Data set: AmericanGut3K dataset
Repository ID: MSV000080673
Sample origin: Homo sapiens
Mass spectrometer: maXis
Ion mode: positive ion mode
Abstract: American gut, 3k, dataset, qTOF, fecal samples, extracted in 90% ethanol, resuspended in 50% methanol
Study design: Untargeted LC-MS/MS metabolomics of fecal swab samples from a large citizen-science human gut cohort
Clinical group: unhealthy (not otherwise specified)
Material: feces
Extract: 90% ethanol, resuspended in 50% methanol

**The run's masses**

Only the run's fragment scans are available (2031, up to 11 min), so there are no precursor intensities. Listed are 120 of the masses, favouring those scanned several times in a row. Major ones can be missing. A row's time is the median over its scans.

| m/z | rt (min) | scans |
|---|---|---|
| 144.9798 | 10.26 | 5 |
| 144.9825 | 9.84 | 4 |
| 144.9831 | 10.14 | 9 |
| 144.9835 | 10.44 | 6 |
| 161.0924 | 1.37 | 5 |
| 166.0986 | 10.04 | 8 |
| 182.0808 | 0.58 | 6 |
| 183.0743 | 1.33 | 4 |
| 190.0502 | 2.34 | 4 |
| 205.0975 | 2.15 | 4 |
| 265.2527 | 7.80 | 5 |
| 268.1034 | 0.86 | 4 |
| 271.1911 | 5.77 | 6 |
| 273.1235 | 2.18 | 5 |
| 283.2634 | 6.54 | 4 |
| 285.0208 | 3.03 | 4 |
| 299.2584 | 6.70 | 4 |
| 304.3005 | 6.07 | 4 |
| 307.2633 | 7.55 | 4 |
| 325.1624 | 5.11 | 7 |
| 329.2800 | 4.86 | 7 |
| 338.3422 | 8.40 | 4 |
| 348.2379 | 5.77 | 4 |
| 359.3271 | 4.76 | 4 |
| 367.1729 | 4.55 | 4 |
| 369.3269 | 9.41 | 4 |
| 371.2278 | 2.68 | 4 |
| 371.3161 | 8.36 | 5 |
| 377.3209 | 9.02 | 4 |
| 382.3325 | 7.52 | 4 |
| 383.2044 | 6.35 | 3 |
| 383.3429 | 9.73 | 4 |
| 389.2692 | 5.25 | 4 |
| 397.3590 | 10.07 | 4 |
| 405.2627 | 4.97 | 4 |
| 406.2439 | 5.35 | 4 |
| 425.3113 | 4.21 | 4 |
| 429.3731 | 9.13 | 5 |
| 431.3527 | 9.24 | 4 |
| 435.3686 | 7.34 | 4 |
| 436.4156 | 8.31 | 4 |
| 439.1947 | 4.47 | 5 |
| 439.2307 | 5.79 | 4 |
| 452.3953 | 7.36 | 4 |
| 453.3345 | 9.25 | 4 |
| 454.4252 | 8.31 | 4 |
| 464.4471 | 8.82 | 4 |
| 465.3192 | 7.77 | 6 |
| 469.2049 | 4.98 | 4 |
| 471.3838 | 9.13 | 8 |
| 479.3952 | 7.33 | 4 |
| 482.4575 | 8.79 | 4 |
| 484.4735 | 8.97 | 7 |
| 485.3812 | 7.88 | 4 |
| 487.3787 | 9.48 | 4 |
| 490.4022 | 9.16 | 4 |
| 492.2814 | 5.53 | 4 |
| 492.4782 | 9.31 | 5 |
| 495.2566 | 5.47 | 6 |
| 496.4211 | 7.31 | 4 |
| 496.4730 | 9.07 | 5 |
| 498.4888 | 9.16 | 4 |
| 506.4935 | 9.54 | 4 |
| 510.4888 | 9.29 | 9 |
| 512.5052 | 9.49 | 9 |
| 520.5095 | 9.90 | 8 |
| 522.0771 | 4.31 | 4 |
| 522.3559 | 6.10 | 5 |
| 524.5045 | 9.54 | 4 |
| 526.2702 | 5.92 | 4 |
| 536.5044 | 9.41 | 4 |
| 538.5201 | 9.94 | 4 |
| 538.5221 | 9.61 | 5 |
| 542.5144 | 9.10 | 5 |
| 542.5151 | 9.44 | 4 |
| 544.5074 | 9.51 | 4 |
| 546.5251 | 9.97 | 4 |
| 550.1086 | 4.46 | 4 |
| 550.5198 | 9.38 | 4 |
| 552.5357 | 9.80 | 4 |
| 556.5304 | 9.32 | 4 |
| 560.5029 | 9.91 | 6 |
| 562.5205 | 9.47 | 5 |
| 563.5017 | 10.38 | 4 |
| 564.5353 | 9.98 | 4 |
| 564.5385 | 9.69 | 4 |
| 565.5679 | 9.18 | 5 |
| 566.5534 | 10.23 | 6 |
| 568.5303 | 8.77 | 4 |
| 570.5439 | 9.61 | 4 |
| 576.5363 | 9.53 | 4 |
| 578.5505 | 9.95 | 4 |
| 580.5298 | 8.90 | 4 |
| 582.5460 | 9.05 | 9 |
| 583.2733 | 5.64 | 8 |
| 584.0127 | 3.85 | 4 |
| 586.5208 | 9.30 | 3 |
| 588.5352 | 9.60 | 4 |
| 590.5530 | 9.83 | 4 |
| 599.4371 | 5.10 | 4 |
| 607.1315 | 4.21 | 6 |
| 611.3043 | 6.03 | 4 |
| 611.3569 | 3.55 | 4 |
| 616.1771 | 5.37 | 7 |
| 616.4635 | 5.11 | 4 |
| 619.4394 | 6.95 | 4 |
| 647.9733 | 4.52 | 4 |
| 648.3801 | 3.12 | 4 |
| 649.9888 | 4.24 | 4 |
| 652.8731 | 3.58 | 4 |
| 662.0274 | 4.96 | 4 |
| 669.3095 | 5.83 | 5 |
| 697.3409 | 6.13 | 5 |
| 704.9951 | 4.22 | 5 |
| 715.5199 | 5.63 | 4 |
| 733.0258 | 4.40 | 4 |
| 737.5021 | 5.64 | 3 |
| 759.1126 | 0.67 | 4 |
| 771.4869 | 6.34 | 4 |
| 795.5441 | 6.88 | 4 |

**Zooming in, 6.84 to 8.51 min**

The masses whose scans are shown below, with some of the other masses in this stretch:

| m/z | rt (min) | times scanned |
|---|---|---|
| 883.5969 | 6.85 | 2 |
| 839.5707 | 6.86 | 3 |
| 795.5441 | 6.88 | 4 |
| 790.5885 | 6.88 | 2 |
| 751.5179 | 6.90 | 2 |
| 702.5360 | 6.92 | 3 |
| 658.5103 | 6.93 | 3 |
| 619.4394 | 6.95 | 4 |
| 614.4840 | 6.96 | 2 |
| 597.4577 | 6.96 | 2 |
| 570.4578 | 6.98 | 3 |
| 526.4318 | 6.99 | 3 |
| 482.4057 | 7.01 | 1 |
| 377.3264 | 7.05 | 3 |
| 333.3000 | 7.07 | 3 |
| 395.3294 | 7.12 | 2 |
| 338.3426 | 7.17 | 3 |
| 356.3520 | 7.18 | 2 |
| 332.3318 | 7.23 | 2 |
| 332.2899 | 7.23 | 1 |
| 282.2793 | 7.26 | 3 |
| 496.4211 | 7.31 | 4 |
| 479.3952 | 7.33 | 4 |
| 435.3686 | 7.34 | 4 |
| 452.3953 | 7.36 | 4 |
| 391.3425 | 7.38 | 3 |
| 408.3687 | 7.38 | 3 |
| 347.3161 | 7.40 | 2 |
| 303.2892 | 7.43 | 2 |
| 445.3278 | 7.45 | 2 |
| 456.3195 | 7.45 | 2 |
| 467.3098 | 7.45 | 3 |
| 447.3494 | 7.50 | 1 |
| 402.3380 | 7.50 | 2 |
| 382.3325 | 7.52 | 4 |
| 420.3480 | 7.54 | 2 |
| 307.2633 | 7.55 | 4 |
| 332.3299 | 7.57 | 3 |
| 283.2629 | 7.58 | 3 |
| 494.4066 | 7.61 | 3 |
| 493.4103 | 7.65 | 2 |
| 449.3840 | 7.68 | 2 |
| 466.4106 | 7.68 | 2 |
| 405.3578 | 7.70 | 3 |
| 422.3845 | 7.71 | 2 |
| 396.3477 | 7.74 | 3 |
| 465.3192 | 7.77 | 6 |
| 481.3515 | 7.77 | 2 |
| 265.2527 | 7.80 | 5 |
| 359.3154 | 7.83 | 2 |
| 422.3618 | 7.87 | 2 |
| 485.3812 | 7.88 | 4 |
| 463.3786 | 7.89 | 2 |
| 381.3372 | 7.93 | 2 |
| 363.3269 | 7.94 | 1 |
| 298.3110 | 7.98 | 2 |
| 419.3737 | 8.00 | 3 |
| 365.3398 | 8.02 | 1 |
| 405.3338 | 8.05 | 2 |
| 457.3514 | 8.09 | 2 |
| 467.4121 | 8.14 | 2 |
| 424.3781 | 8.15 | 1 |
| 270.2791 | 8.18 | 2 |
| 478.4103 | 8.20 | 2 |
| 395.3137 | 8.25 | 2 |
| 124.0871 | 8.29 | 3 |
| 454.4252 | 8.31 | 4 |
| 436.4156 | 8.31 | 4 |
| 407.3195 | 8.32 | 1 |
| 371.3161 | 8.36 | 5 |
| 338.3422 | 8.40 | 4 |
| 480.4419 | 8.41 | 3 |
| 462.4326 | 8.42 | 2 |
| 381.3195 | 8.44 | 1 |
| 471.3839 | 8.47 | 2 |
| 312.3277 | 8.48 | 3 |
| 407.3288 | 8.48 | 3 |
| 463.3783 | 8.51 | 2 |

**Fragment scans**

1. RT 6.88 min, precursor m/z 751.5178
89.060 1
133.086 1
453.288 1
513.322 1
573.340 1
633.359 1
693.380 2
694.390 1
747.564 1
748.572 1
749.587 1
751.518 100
Ion formula probably C37H76NaO13+. This ion alone may not settle the call.

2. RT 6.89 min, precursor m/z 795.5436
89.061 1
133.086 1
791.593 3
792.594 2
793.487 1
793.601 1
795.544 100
The ion is C39H80NaO14+. This ion alone may not settle the call.

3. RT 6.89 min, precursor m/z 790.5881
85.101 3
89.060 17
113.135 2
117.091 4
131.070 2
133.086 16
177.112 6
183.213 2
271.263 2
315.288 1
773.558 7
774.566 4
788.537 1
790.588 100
Ion C39H84NO14+, likely [M+NH4]+ of C39H80O14; structure open. Estimated probability 0.89.
Peaks: 85.101 = C6H13+; 89.060 = C4H9O2+; 117.091 = C6H13O2+; 131.070 = C6H11O3+; 790.588 = precursor
Structure candidates for C39H80O14 [M+NH4]+, most likely first: CCCCCCCCCCCCCOCCOCCOCCOCCOCCOCCOCCOCCOCCOCCOCCOCCOCCO (0.37); CC(C)CCCCCCCCCCOCCOCCOCCOCCOCCOCCOCCOCCOCCOCCOCCOCCOCCO (0.06); something else (0.57)

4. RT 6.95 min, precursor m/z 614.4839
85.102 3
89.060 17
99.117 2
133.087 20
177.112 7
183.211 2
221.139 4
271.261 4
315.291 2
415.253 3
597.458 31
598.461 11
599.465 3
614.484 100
Tentatively CCCCCCCCCCCCCOCCOCCOCCOCCOCCOCCOCCOCCOCCO or a related isomer (C31H64O10, [M+NH4]+). Estimated probability 0.51. Class: Organooxygen compounds.
Peaks: 85.102 = C6H13+; 89.060 = C4H9O2+; 99.117 = C7H15+; 183.211 = C13H27+; 221.139 = C10H21O5+; 415.253 = C18H39O10+; 597.458 = C31H65O10+ (NH3 lost); 614.484 = precursor
Structure candidates for C31H64O10 [M+NH4]+, most likely first: CCCCCCCCCCCCCOCCOCCOCCOCCOCCOCCOCCOCCOCCO (0.37); CC(C)CCCCCCCCCCOCCOCCOCCOCCOCCOCCOCCOCCOCCO (0.06); CCCCCCCCCCC(C)COCCOCCOCCOCCOCCOCCOCCOCCOCCO (0.04); something else (0.53)

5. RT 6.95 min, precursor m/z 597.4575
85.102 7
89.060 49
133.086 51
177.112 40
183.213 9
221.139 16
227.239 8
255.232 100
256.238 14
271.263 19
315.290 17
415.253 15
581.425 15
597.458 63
Appears at about the same time as scan 4, and the two masses fit one molecule, C31H64O10, as [M+NH4]+ there and [M+H]+ here. So this ion is probably C31H65O10+.
Peaks: 85.102 = C6H13+; 89.060 = C4H9O2+; 221.139 = C10H21O5+; 255.232 = C16H31O2+; 271.263 = C17H35O2+; 315.290 = C19H39O3+; 415.253 = C18H39O10+; 581.425 = C30H61O10+ (CH4 lost); 597.458 = precursor
Structure candidates for C31H64O10 [M+H]+, most likely first: CCCCCCCCCCCCCOCCOCCOCCOCCOCCOCCOCCOCCOCCO (0.32); CC(C)CCCCCCCCCCOCCOCCOCCOCCOCCOCCOCCOCCOCCO (0.05); CCCCCCCCCCC(C)COCCOCCOCCOCCOCCOCCOCCOCCOCCO (0.04); something else (0.59)

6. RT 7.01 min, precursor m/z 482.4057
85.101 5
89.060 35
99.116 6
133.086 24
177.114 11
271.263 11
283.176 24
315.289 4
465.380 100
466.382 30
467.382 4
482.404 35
Ion C25H56NO7+, likely [M+NH4]+ of C25H52O7; structure open. Estimated probability 0.90. Class: Organooxygen compounds.
Peaks: 85.101 = C6H13+; 283.176 = C12H27O7+; 465.380 = C25H53O7+ (NH3 lost); 482.404 = precursor
Structure candidates for C25H52O7 [M+NH4]+, most likely first: CCCCCCCCCCCCCOCCOCCOCCOCCOCCOCCO (0.33); CC(C)CCCCCCCCCCOCCOCCOCCOCCOCCOCCO (0.15); something else (0.52)

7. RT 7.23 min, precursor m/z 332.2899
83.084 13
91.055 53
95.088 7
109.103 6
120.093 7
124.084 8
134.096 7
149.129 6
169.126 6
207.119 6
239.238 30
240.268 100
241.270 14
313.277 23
By mass alone: 149.129 C6H17N2O2+. No confident formula. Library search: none.

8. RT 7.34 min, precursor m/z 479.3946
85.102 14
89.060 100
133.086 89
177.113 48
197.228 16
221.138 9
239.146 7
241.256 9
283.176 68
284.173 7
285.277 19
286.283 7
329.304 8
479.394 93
Ion C26H55O7+, likely [M+H]+ of C26H54O7; structure open. Estimated probability 0.99. Class: Organooxygen compounds.
Peaks: 85.102 = C6H13+; 283.176 = C12H27O7+; 479.394 = precursor
Structure candidates for C26H54O7 [M+H]+, most likely first: 3,6,9,12,15,18-Hexaoxadotriacontan-1-ol, CCCCCCCCCCCCCCOCCOCCOCCOCCOCCOCCO (0.47); something else (0.53)

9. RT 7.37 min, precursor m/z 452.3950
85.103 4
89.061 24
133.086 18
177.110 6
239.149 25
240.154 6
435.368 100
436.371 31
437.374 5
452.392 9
The ion is C24H54NO6+. This ion alone may not settle the call. Estimated probability 0.96.
Peaks: 239.149 = C10H23O6+; 435.368 = C24H51O6+ (NH3 lost); 452.392 = precursor

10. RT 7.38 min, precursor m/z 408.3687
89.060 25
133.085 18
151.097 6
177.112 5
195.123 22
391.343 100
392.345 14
Tentatively 2-[2-[2-(2-tetradecoxyethoxy)ethoxy]ethoxy]ethanol, CCCCCCCCCCCCCCOCCOCCOCCOCCO or a related isomer (C22H46O5, [M+NH4]+). Estimated probability 0.62. Class: Organooxygen compounds.
Peaks: 151.097 = C6H15O4+; 195.123 = C8H19O5+; 391.343 = C22H47O5+ (NH3 lost)

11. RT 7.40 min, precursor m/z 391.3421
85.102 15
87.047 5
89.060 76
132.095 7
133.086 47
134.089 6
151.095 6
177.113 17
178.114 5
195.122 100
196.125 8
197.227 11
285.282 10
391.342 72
Elutes with scan 10, and the two masses fit one molecule, C22H46O5, as [M+NH4]+ there and [M+H]+ here. So this ion is probably C22H47O5+.
Peaks: 85.102 = C6H13+; 195.122 = C8H19O5+; 197.227 = C14H29+; 391.342 = precursor

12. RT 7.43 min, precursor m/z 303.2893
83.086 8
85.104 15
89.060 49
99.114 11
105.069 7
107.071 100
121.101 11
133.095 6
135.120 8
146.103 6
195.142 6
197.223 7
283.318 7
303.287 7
Ion C18H39O3+, likely [M+H]+ of C18H38O3; structure open. A better scan would help confirm this. Estimated probability 0.91.
Peaks: 83.086 = C6H11+; 107.071 = C4H11O3+; 121.101 = C9H13+; 303.287 = precursor
Structure candidates for C18H38O3 [M+H]+, most likely first: 2-(2-tetradecoxyethoxy)ethanol, CCCCCCCCCCCCCCOCCOCCO (0.41); something else (0.59)

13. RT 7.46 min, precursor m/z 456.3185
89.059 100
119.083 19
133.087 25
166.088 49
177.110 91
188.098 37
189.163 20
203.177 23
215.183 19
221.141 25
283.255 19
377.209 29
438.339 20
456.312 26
No confident formula. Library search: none.

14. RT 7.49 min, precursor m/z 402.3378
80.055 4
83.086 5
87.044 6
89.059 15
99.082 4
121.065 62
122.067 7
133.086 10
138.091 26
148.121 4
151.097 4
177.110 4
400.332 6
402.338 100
Ion C26H44NO2+, likely [M+H]+ of C26H43NO2; structure open. Estimated probability 0.83.
Peaks: 83.086 = C6H11+; 87.044 = C4H7O2+; 121.065 = C8H9O+; 138.091 = C8H12NO+; 402.338 = precursor

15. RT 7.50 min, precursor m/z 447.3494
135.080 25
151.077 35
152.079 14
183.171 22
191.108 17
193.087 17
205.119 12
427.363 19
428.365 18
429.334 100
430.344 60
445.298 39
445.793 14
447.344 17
No confident formula. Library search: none.

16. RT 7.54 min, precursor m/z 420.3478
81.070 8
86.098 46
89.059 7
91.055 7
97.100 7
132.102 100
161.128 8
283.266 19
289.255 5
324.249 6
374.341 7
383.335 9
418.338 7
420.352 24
Tentatively the lipid FA 20:3 amide of leucine (C26H45NO3, [M+H]+). Estimated probability 0.58.
Peaks: 81.070 = C6H9+; 91.055 = C7H7+; 132.102 = C6H14NO2+; 374.341 = C25H44NO+ (CH2O2 lost); 420.352 = precursor

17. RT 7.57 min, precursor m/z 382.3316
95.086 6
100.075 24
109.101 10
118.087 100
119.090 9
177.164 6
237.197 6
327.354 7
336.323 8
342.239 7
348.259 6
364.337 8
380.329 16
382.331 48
Ion C23H44NO3+, likely [M+H]+ of C23H43NO3; structure open. Estimated probability 0.91.
Peaks: 95.086 = C7H11+; 100.075 = C5H10NO+; 109.101 = C8H13+; 118.087 = C5H12NO2+; 177.164 = C13H21+; 382.331 = precursor

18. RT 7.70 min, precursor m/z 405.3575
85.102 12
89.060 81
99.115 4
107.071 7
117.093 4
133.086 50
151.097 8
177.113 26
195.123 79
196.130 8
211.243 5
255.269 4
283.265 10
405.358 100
The ion is C23H49O5+. Estimated probability 1.00. Class: Organooxygen compounds.
Peaks: 85.102 = C6H13+; 107.071 = C4H11O3+; 151.097 = C6H15O4+; 195.123 = C8H19O5+; 211.243 = C15H31+; 255.269 = C17H35O+; 405.358 = precursor

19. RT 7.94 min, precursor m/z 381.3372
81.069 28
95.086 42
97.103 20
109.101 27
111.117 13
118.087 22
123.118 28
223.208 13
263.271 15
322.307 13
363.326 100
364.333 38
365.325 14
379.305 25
The ion is C24H45O3+. Estimated probability 0.97.
Peaks: 81.069 = C6H9+; 95.086 = C7H11+; 109.101 = C8H13+; 111.117 = C8H15+; 363.326 = C24H43O2+ (H2O lost)

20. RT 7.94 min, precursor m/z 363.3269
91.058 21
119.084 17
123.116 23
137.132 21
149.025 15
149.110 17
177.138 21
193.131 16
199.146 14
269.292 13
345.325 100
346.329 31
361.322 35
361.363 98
Ion formula probably C24H43O2+. This ion alone may not settle the call.

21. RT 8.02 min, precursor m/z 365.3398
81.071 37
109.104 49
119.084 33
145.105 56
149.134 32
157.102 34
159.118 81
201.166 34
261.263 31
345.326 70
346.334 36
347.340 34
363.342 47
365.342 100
By mass alone: 159.118 C12H15+, 157.102 C12H13+. No confident formula. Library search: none.

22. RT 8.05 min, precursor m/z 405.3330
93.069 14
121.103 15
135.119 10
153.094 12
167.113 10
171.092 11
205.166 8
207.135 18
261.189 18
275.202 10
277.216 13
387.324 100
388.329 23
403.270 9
Mass differences fit H2O to 387.324. By mass alone: 171.092 C11H11N2+. Tentative formulas, best first: C21H45N2O5+ 0.50. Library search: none.

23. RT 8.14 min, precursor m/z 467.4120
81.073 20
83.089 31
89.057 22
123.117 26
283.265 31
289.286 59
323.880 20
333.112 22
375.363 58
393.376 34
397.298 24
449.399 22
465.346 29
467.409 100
By mass alone: 123.117 C9H15+. No confident formula. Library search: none.

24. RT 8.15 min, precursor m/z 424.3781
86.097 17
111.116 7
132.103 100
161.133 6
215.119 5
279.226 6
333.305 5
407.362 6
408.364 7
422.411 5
Ion C26H50NO3+, likely [M+H]+ of C26H49NO3; structure open. Estimated probability 0.84.
Peaks: 86.097 = C5H12N+; 111.116 = C8H15+; 132.103 = C6H14NO2+; 161.133 = C12H17+

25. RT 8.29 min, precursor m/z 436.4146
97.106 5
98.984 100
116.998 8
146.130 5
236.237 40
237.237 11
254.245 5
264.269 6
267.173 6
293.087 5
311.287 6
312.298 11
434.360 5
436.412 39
Ion formula probably C28H54NO2+. A better scan would help confirm this. Some main peaks are unassigned, so the spectrum may be mixed.

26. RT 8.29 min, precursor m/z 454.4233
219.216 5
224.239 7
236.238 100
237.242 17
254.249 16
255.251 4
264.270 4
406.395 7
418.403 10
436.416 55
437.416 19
Tentatively the lipid Cer 28:1;O2 (C28H55NO3, [M+H]+). Estimated probability 0.50.
Peaks: 236.238 = C16H30N+; 254.249 = C16H32NO+; 264.270 = C18H34N+; 436.416 = C28H54NO2+ (H2O lost)

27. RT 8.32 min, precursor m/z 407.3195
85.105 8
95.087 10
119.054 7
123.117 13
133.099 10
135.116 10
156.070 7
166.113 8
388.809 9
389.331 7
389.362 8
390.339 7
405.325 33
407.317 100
By mass alone: 123.117 C9H15+. No confident formula. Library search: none.

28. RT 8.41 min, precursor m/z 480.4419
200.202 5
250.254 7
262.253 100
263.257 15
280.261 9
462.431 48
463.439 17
Probably Cer 30:2;O2, C30H57NO3, as [M+H]+. Estimated probability 0.70.
Peaks: 200.202 = C12H26NO+; 262.253 = C18H32N+; 462.431 = C30H56NO2+ (H2O lost)

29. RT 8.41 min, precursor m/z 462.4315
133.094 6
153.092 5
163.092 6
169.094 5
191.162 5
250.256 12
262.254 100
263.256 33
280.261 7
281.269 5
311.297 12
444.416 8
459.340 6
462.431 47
Elutes with scan 28, and the two masses fit one molecule, C30H57NO3, as [M+H]+ there and [M+H-H2O]+ here. The ion is then C30H56NO2+.
Peaks: 262.254 = C18H32N+; 462.431 = precursor

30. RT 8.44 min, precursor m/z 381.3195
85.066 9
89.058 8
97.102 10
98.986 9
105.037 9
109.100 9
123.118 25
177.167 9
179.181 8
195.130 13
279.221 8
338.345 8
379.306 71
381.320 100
By mass alone: 123.118 C9H15+. No confident formula. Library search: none.

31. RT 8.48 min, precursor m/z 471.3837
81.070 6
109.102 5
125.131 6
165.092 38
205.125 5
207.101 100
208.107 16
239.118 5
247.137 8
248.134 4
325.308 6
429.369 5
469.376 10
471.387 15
Ion C31H51O3+, likely [M+H]+ of C31H50O3; structure open. Estimated probability 0.90.
Peaks: 81.070 = C6H9+; 109.102 = C8H13+; 165.092 = C10H13O2+; 207.101 = C12H15O3+; 471.387 = precursor
Structure candidates for C31H50O3 [M+H]+, most likely first: C=C(C)CCCC(C)CCCC(C)CCCC1(C)CCc2c(C)c(OC(C)=O)c(C)c(C)c2O1 (0.19); CC(=O)Oc1c(C)c(C)c2c(c1C)CCC(C)(CCCC(C)CCCC(C)CCC=C(C)C)O2 (0.06); CCCCCCCCCCCCCC=CCC1(C)CCc2c(C)c(OC(C)=O)c(C)c(C)c2O1 (0.05); CC(=O)Oc1c(C)c(C)c2c(c1C)C=CC(C)(CCCC(C)CCCC(C)CCCC(C)C)O2 (in silico) (0.03); something else (0.67)

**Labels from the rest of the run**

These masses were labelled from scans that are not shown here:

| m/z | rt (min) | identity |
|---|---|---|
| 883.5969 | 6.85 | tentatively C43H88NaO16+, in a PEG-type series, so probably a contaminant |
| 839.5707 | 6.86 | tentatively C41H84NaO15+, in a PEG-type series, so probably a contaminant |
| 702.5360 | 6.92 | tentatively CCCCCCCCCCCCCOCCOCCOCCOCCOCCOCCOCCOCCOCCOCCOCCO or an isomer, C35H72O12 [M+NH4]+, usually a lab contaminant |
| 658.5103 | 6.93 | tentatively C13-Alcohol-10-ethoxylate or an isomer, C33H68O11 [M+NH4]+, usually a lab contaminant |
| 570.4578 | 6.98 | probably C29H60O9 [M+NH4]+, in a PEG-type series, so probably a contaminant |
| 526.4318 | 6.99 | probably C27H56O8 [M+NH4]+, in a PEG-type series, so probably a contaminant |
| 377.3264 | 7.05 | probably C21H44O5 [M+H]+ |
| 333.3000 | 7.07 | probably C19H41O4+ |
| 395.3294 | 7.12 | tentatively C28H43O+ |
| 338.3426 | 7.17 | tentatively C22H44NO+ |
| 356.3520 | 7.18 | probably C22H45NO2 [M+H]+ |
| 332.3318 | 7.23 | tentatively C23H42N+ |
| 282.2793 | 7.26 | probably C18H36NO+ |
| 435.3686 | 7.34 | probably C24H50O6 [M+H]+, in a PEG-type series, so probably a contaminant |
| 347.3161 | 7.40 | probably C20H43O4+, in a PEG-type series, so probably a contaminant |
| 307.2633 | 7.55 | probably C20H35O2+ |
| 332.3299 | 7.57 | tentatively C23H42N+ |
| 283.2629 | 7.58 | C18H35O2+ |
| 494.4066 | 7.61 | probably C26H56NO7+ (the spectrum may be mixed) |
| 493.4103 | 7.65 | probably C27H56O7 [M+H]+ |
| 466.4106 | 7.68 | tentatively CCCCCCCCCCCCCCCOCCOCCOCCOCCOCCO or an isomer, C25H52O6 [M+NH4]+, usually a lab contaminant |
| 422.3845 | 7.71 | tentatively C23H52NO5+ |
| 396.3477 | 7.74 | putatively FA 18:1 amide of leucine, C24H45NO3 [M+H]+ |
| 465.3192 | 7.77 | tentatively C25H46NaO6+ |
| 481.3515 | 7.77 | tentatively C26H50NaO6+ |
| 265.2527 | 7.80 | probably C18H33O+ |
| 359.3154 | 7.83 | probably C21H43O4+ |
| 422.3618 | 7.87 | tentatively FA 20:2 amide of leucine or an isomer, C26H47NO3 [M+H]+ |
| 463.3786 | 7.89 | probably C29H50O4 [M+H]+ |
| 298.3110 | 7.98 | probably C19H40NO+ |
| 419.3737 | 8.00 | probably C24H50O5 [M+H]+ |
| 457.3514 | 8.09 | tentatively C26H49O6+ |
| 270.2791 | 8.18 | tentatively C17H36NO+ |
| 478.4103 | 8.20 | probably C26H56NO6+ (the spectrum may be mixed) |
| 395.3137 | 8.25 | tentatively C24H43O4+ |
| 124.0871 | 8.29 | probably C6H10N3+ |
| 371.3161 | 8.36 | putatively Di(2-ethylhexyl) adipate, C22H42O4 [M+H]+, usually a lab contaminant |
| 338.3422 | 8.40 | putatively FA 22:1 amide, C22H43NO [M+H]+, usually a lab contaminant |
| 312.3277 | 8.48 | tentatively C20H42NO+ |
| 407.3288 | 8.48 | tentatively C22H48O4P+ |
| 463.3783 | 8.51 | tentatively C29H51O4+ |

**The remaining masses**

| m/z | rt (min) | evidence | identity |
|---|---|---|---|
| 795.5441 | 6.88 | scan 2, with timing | probably [M+Na]+ of the molecule that gives 790.5885 (C39H80O14), in a PEG-type series, so probably a contaminant |
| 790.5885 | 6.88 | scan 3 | probably C39H80O14 [M+NH4]+, in a PEG-type series, so probably a contaminant |
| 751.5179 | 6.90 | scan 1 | tentatively C37H76NaO13+, in a PEG-type series, so probably a contaminant |
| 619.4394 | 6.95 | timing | probably [M+Na]+ of the molecule that gives 614.4840 (tentatively CCCCCCCCCCCCCOCCOCCOCCOCCOCCOCCOCCOCCOCCO or an isomer), usually a lab contaminant |
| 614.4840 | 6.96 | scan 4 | tentatively CCCCCCCCCCCCCOCCOCCOCCOCCOCCOCCOCCOCCOCCO or an isomer, C31H64O10 [M+NH4]+, usually a lab contaminant |
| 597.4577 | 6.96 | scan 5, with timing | probably [M+H]+ of the molecule that gives 614.4840 (tentatively CCCCCCCCCCCCCOCCOCCOCCOCCOCCOCCOCCOCCOCCO or an isomer), usually a lab contaminant |
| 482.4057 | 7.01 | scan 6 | probably C25H52O7 [M+NH4]+, in a PEG-type series, so probably a contaminant |
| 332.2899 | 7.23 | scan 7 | unassigned |
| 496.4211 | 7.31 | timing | probably [M+NH4]+ of the molecule that gives 479.3952 (C26H54O7), in a PEG-type series, so probably a contaminant |
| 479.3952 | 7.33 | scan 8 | probably C26H54O7 [M+H]+, in a PEG-type series, so probably a contaminant |
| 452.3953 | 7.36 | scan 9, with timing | probably [M+NH4]+ of the molecule that gives 435.3686 (C24H50O6), in a PEG-type series, so probably a contaminant |
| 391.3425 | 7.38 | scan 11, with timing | probably [M+H]+ of the molecule that gives 408.3687 (C22H46O5), usually a lab contaminant |
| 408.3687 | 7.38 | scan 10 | tentatively 2-[2-[2-(2-tetradecoxyethoxy)ethoxy]ethoxy]ethanol or an isomer, C22H46O5 [M+NH4]+, usually a lab contaminant |
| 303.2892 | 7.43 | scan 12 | probably C18H38O3 [M+H]+, in a PEG-type series, so probably a contaminant |
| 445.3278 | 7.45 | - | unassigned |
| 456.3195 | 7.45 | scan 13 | unassigned |
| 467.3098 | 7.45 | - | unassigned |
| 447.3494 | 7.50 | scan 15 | unassigned |
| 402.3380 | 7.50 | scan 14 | probably C26H43NO2 [M+H]+ |
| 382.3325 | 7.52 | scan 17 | probably C23H43NO3 [M+H]+ |
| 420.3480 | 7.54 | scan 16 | tentatively FA 20:3 amide of leucine, C26H45NO3 [M+H]+ |
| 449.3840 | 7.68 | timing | probably [M+H]+ of the molecule that gives 466.4106 (tentatively CCCCCCCCCCCCCCCOCCOCCOCCOCCOCCO or an isomer), usually a lab contaminant |
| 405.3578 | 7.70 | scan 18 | C23H49O5+ |
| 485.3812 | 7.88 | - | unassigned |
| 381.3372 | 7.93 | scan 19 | C24H45O3+ |
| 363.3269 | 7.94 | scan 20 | tentatively C24H43O2+ |
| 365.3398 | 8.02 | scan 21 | unassigned |
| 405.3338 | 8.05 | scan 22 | unassigned |
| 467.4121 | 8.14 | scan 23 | unassigned |
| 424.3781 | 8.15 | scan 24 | probably C26H49NO3 [M+H]+ |
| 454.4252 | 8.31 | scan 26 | tentatively Cer 28:1;O2, C28H55NO3 [M+H]+ |
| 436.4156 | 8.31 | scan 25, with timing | probably [M+H-H2O]+ of the molecule that gives 454.4252 (tentatively Cer 28:1;O2) |
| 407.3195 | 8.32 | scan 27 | unassigned |
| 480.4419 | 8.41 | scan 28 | likely Cer 30:2;O2, C30H57NO3 [M+H]+ |
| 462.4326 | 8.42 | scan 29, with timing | probably [M+H-H2O]+ of the molecule that gives 480.4419 (likely Cer 30:2;O2) |
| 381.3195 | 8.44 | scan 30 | unassigned |
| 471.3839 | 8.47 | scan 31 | probably C31H50O3 [M+H]+ |

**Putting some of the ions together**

- At 6.88 min, 2 masses probably come from one molecule, C39H80O14, in a PEG-type series, so probably a contaminant: 790.5885 [M+NH4]+ and 795.5441 [M+Na]+.
- At 6.96 min, 3 masses probably come from one molecule, tentatively CCCCCCCCCCCCCOCCOCCOCCOCCOCCOCCOCCOCCOCCO or an isomer (C31H64O10), usually a lab contaminant: 614.4840 [M+NH4]+, 597.4577 [M+H]+ and 619.4394 [M+Na]+.
- At 7.33 min, 2 masses probably come from one molecule, C26H54O7, in a PEG-type series, so probably a contaminant: 479.3952 [M+H]+ and 496.4211 [M+NH4]+.
- At 7.34 min, 2 masses probably come from one molecule, C24H50O6, in a PEG-type series, so probably a contaminant: 435.3686 [M+H]+ and 452.3953 [M+NH4]+.
- At 7.38 min, 2 masses probably come from one molecule, tentatively 2-[2-[2-(2-tetradecoxyethoxy)ethoxy]ethoxy]ethanol or an isomer (C22H46O5), usually a lab contaminant: 408.3687 [M+NH4]+ and 391.3425 [M+H]+.
- At 7.68 min, 2 masses probably come from one molecule, tentatively CCCCCCCCCCCCCCCOCCOCCOCCOCCOCCO or an isomer (C25H52O6), usually a lab contaminant: 466.4106 [M+NH4]+ and 449.3840 [M+H]+.
- At 8.31 min, 2 masses probably come from one molecule, tentatively Cer 28:1;O2 (C28H55NO3): 454.4252 [M+H]+ and 436.4156 [M+H-H2O]+.
- At 8.41 min, 2 masses probably come from one molecule, likely Cer 30:2;O2 (C30H57NO3): 480.4419 [M+H]+ and 462.4326 [M+H-H2O]+.